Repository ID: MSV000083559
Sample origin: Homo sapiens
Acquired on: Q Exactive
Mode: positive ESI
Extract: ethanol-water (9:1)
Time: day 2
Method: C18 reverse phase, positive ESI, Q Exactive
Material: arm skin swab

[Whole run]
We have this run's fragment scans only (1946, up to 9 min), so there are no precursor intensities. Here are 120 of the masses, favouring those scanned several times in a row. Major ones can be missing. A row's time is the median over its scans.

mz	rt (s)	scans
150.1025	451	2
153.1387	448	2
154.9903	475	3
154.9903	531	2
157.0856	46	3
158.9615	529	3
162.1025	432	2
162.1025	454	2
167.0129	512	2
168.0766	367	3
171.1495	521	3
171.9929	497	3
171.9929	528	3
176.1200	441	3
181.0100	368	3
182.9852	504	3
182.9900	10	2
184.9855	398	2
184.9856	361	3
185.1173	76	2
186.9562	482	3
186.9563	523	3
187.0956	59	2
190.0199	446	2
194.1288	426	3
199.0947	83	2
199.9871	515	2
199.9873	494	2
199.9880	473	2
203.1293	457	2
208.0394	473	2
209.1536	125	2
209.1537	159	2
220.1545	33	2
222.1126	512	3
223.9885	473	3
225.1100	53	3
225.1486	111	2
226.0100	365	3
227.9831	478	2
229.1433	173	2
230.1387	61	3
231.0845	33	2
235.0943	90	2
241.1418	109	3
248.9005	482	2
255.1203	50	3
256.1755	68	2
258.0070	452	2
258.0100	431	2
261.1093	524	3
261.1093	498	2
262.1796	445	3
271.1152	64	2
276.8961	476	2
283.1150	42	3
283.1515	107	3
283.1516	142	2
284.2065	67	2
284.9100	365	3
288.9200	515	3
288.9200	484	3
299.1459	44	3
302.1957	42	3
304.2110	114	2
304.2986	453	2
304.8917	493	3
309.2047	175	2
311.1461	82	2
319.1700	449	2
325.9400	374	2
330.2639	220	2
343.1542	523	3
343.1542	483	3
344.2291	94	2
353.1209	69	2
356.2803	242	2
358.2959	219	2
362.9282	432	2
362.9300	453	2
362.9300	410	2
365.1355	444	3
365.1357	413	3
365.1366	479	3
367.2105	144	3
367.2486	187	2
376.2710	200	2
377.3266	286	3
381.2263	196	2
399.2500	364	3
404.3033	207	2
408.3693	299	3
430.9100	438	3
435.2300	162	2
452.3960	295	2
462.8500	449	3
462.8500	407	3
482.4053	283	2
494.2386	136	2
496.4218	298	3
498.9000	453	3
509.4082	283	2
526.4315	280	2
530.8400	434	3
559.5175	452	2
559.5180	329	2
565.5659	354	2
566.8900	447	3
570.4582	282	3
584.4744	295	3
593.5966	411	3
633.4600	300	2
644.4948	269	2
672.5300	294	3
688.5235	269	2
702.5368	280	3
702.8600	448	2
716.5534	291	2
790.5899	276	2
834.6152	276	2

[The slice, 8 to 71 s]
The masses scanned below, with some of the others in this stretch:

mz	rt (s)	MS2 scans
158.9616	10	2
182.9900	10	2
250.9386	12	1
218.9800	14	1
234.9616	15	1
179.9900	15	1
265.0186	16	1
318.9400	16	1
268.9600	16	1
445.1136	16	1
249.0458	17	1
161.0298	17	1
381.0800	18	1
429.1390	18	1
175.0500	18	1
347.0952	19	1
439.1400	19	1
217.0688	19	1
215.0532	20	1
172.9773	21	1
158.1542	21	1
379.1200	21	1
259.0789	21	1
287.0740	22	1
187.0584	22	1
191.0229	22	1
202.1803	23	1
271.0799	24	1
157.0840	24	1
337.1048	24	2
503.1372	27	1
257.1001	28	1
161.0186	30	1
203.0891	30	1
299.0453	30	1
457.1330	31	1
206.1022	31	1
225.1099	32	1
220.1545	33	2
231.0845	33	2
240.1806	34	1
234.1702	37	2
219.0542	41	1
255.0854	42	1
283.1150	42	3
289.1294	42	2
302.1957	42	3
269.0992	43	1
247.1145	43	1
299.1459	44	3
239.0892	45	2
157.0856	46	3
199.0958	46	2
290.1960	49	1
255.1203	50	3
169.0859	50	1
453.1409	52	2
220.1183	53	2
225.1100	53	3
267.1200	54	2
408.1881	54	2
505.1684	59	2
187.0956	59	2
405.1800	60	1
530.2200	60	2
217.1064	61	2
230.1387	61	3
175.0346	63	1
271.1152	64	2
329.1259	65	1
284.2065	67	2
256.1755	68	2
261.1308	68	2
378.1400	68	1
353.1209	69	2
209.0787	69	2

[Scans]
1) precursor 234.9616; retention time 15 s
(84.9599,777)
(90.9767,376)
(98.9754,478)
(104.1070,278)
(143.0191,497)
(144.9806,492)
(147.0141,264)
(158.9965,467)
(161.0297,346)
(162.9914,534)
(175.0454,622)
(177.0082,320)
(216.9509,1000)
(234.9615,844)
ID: Mass differences fit H2O to 216.9509.

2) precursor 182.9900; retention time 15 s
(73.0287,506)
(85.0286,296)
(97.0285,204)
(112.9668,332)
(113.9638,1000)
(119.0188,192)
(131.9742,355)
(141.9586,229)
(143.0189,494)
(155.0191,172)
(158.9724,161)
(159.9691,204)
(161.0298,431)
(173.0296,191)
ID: Likely inorganic or metal-containing ion. This scan alone may not settle the call.

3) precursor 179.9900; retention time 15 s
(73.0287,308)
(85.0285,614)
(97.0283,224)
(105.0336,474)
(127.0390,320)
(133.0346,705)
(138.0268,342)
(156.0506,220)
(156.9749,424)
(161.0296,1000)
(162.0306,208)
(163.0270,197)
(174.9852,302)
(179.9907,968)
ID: Not annotated.

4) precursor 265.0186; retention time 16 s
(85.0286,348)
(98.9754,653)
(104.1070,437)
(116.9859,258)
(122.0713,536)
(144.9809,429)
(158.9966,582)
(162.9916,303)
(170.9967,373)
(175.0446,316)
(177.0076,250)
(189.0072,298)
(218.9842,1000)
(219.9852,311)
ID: Low-mass fragments fit 85.0286 C4H5O2+.

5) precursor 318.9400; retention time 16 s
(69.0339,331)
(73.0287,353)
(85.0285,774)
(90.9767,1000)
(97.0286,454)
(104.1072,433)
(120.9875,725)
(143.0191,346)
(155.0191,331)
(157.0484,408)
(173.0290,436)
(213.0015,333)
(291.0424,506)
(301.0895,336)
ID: Likely inorganic or metal-containing ion. This scan alone may not settle the call.

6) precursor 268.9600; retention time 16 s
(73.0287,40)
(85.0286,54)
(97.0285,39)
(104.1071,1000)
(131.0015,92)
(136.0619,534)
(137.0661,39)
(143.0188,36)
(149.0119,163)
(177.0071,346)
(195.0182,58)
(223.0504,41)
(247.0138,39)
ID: Low-mass fragments fit 85.0286 C4H5O2+.

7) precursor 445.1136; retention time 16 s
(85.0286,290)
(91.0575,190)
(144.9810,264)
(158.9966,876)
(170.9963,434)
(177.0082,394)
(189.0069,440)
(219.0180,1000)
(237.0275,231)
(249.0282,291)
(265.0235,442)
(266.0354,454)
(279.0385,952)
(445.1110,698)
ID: Likely metal adduct ion.

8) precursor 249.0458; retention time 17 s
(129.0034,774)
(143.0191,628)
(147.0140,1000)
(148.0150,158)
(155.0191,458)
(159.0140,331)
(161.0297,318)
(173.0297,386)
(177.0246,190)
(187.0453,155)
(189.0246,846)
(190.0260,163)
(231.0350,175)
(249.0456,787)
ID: Mass differences fit H2O to 231.0350, C2H4O2 to 189.0246.

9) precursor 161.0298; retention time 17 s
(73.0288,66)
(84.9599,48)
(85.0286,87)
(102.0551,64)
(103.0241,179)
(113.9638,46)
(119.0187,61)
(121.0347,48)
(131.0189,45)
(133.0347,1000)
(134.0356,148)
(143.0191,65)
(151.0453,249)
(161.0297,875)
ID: Reads as magnesium adduct ion (MgC4H9O5+).

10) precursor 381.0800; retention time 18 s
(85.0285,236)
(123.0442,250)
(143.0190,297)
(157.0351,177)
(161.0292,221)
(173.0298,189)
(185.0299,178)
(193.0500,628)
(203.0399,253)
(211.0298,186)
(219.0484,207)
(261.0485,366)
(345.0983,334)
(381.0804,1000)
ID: Ion formula probably C15H18NaO10+. This scan alone may not settle the call.
Annotated peaks:
- 381.0804 precursor
- 219.0484 C6H12NaO7+
- 193.0500 C10H9O4+
- 185.0299 C4H9O8+
- 123.0442 C7H7O2+
- 85.0285 C4H5O2+

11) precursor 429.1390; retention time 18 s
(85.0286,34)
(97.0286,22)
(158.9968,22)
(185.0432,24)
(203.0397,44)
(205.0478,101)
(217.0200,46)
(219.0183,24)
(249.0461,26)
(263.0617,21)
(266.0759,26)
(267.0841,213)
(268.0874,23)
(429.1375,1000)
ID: Tentatively COc1cc(C(O)C(O)CO)cc(OC)c1OC1OC(CO)C(O)C(O)C1O or a related isomer (C17H26O11, [M+Na]+). Likely class: Organooxygen compounds.
Annotated peaks:
- 429.1375 precursor
- 267.0841 C11H16NaO6+
- 266.0759 C11H15NaO6+•
- 263.0617 C6H15O11+
- 205.0478 C9H10NaO4+
- 185.0432 C6H10NaO5+
- 97.0286 C5H5O2+
- 85.0286 C4H5O2+

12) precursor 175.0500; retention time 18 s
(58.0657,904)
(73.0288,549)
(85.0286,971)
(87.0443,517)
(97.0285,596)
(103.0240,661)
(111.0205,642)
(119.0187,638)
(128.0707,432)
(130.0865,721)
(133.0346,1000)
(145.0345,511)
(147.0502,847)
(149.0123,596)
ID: Low-mass fragments fit 85.0286 C4H5O2+, 73.0288 C3H5O2+.

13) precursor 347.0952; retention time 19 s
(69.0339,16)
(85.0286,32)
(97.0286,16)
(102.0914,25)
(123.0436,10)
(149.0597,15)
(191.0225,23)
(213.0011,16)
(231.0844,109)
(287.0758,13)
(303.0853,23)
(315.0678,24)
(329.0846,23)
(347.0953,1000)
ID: Ion formula probably C12H20NaO10+.
Annotated peaks:
- 347.0953 precursor
- 329.0846 C12H18NaO9+ (loss of H2O)
- 315.0678 C11H16NaO9+ (loss of CH4O)
- 287.0758 C12H15O8+
- 231.0844 C8H16NaO6+
- 213.0011 C6H6NaO7+
- 149.0597 C9H9O2+
- 123.0436 C7H7O2+
- 97.0286 C5H5O2+
- 85.0286 C4H5O2+
- 69.0339 C4H5O+

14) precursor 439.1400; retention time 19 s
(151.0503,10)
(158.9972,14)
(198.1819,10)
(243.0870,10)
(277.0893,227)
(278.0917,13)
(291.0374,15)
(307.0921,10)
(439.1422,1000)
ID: Likely formula C15H28O13 ([M+Na]+, ion C15H28NaO13+). This scan alone may not settle the call.
Annotated peaks:
- 439.1422 precursor
- 277.0893 C9H18NaO8+

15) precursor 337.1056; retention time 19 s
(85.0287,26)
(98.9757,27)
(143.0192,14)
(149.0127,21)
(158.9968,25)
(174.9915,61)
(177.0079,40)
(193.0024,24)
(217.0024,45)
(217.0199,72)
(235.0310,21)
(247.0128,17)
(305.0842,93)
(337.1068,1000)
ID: Ion formula probably C18H18NaO5+. This scan alone may not settle the call.

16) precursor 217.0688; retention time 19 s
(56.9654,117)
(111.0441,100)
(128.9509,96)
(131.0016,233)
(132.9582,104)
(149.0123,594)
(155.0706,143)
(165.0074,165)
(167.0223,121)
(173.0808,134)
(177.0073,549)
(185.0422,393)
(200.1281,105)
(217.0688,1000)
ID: Composition C7H14NaO6+; not identified further. This scan alone may not settle the call. Much of the strong signal is not assigned to this ion.

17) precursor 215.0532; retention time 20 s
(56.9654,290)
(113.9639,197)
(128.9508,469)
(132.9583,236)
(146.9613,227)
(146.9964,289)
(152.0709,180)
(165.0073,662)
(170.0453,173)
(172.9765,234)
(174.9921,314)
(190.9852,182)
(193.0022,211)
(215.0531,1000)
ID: Not annotated.

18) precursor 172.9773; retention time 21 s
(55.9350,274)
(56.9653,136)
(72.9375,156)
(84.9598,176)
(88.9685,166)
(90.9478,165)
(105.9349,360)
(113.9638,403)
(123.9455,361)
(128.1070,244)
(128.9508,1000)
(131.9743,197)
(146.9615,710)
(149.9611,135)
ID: Likely inorganic or metal-containing ion.

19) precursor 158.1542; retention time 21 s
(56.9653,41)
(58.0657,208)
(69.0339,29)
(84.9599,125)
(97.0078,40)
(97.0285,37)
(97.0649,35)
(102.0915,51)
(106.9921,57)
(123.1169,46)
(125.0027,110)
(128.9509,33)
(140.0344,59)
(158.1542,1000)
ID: Likely formula C9H19NO ([M+H]+, ion C9H20NO+).

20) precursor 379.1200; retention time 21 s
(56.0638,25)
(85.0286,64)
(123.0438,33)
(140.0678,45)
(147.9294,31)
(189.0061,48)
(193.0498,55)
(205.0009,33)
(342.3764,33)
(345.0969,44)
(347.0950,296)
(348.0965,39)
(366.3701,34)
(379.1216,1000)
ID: Likely formula C13H24O11 ([M+Na]+, ion C13H24NaO11+). This scan alone may not settle the call.
Annotated peaks:
- 379.1216 precursor
- 347.0950 C12H20NaO10+ (loss of CH4O)
- 193.0498 C10H9O4+
- 123.0438 C7H7O2+
- 85.0286 C4H5O2+

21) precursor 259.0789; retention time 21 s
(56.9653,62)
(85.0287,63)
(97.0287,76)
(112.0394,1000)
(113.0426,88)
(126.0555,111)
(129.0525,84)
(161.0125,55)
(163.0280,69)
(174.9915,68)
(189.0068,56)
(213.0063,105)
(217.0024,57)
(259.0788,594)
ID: Ion formula probably C9H16NaO7+. This ion alone may not settle the call. Much of the strong signal is not assigned to this ion.

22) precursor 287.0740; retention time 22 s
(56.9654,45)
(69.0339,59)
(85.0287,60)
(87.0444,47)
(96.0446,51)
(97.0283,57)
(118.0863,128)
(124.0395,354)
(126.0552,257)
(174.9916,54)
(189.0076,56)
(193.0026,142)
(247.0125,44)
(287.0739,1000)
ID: Low-mass fragments fit 87.0444 C4H7O2+, 85.0287 C4H5O2+, 69.0339 C4H5O+.

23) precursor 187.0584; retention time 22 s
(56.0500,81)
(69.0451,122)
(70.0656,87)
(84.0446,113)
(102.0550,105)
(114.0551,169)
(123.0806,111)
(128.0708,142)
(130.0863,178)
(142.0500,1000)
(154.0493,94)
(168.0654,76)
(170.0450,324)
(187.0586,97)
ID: Ion formula probably C6H12NaO5+. This spectrum alone may not be enough to confirm it. Much of the strong signal is not assigned to this ion.

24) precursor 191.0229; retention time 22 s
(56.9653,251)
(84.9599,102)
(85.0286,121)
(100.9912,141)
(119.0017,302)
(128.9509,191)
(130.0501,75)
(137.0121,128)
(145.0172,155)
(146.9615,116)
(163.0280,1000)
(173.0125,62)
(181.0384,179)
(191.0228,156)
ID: Reads as calcium adduct ion (CaC5H11O5+).

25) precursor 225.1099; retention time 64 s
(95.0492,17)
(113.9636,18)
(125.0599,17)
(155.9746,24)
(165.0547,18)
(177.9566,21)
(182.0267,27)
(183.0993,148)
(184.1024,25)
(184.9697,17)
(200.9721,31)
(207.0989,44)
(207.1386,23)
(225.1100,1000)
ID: Likely formula C10H18O4 ([M+Na]+, ion C10H18NaO4+). This scan alone may not settle the call.
Annotated peaks:
- 225.1100 precursor
- 207.0989 C10H16NaO3+ (loss of H2O)
- 183.0993 C8H16NaO3+ (loss of C2H2O)
- 125.0599 C7H9O2+
- 95.0492 C6H7O+

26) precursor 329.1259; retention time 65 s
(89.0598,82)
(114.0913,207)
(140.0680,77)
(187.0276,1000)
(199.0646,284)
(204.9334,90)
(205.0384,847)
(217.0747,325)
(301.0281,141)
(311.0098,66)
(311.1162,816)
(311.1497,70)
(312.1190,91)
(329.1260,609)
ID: Mass differences fit H2O to 311.1162. Low-mass fragments fit 89.0598 C4H9O2+.

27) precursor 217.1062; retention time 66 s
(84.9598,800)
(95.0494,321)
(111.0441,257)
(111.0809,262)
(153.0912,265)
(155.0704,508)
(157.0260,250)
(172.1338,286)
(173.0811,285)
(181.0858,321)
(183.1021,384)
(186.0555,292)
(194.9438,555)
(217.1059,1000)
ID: Ion formula probably C9H14N4NaO+. This scan alone may not settle the call.

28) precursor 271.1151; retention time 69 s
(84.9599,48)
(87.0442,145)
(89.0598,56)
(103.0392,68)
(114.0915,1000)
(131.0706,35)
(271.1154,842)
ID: Ion formula probably C11H20NaO6+. This scan alone may not settle the call. Much of the strong signal is not assigned to this ion.

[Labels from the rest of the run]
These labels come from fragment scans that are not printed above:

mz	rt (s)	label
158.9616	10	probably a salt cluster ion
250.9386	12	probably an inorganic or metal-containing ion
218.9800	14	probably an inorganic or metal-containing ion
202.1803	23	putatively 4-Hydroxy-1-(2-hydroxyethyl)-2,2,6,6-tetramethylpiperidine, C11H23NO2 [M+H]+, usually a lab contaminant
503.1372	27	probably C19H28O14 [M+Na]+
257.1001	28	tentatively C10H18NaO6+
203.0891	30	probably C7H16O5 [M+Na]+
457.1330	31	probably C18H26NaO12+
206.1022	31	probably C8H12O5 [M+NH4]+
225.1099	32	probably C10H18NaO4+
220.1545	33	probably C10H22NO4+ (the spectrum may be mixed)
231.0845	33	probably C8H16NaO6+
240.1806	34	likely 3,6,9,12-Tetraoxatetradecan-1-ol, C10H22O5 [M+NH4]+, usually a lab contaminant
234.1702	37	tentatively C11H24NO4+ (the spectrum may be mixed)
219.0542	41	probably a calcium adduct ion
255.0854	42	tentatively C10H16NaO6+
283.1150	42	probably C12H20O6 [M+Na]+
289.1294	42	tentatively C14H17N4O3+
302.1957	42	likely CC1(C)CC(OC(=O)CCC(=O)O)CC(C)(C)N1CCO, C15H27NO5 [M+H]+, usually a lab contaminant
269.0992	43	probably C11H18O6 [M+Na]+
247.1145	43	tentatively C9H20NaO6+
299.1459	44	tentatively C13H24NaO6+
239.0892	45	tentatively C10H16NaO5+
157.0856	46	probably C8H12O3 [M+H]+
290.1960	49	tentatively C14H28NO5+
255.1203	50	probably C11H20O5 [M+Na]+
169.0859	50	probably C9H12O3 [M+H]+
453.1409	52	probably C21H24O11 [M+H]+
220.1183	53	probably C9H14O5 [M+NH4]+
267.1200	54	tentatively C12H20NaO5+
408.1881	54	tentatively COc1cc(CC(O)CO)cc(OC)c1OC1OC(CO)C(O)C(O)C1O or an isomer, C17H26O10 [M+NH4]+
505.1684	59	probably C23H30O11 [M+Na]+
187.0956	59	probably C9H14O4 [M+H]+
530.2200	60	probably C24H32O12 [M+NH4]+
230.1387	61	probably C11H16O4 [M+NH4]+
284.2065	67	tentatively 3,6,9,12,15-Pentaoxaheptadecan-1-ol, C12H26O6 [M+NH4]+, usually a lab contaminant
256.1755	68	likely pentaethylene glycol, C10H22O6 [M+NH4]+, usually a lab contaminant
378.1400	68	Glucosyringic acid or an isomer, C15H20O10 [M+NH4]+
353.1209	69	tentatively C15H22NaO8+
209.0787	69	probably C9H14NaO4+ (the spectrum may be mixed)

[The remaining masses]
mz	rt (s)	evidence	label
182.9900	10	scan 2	probably an inorganic or metal-containing ion
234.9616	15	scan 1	no label
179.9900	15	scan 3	no label
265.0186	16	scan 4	no label
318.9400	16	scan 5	probably an inorganic or metal-containing ion
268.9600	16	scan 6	no label
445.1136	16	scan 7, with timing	probably [M+K]+ of the molecule that gives 429.1390 (C17H26O11)
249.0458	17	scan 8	no label
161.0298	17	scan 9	probably a magnesium adduct ion
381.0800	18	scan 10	tentatively C15H18NaO10+
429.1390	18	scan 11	tentatively COc1cc(C(O)C(O)CO)cc(OC)c1OC1OC(CO)C(O)C(O)C1O or an isomer, C17H26O11 [M+Na]+
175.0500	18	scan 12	no label
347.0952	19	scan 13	tentatively C12H20NaO10+
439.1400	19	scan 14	probably C15H28O13 [M+Na]+
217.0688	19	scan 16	probably C7H14NaO6+ (the spectrum may be mixed)
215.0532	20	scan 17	no label
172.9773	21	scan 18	probably an inorganic or metal-containing ion
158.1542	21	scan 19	probably C9H19NO [M+H]+
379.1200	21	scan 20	probably C13H24O11 [M+Na]+
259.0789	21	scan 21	tentatively C9H16NaO7+ (the spectrum may be mixed)
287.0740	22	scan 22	no label
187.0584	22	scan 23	tentatively C6H12NaO5+ (the spectrum may be mixed)
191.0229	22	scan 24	probably a calcium adduct ion
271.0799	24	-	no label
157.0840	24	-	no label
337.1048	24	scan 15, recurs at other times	tentatively C18H18NaO5+ (perhaps background, or a peak's tail)
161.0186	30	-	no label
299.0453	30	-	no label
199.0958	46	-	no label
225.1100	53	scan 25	probably C10H18O4 [M+Na]+
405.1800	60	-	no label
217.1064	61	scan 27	tentatively C9H14N4NaO+
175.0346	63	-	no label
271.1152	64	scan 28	tentatively C11H20NaO6+ (the spectrum may be mixed)
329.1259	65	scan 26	no label
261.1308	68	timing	probably [M+Na]+ of the molecule that gives 256.1755 (likely pentaethylene glycol), usually a lab contaminant

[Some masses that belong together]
- At 18 s, 2 masses probably come from one molecule, tentatively COc1cc(C(O)C(O)CO)cc(OC)c1OC1OC(CO)C(O)C(O)C1O or an isomer (C17H26O11): 429.1390 [M+Na]+ and 445.1136 [M+K]+.
- At 68 s, 2 masses probably come from one molecule, likely pentaethylene glycol (C10H22O6), usually a lab contaminant: 256.1755 [M+NH4]+ and 261.1308 [M+Na]+.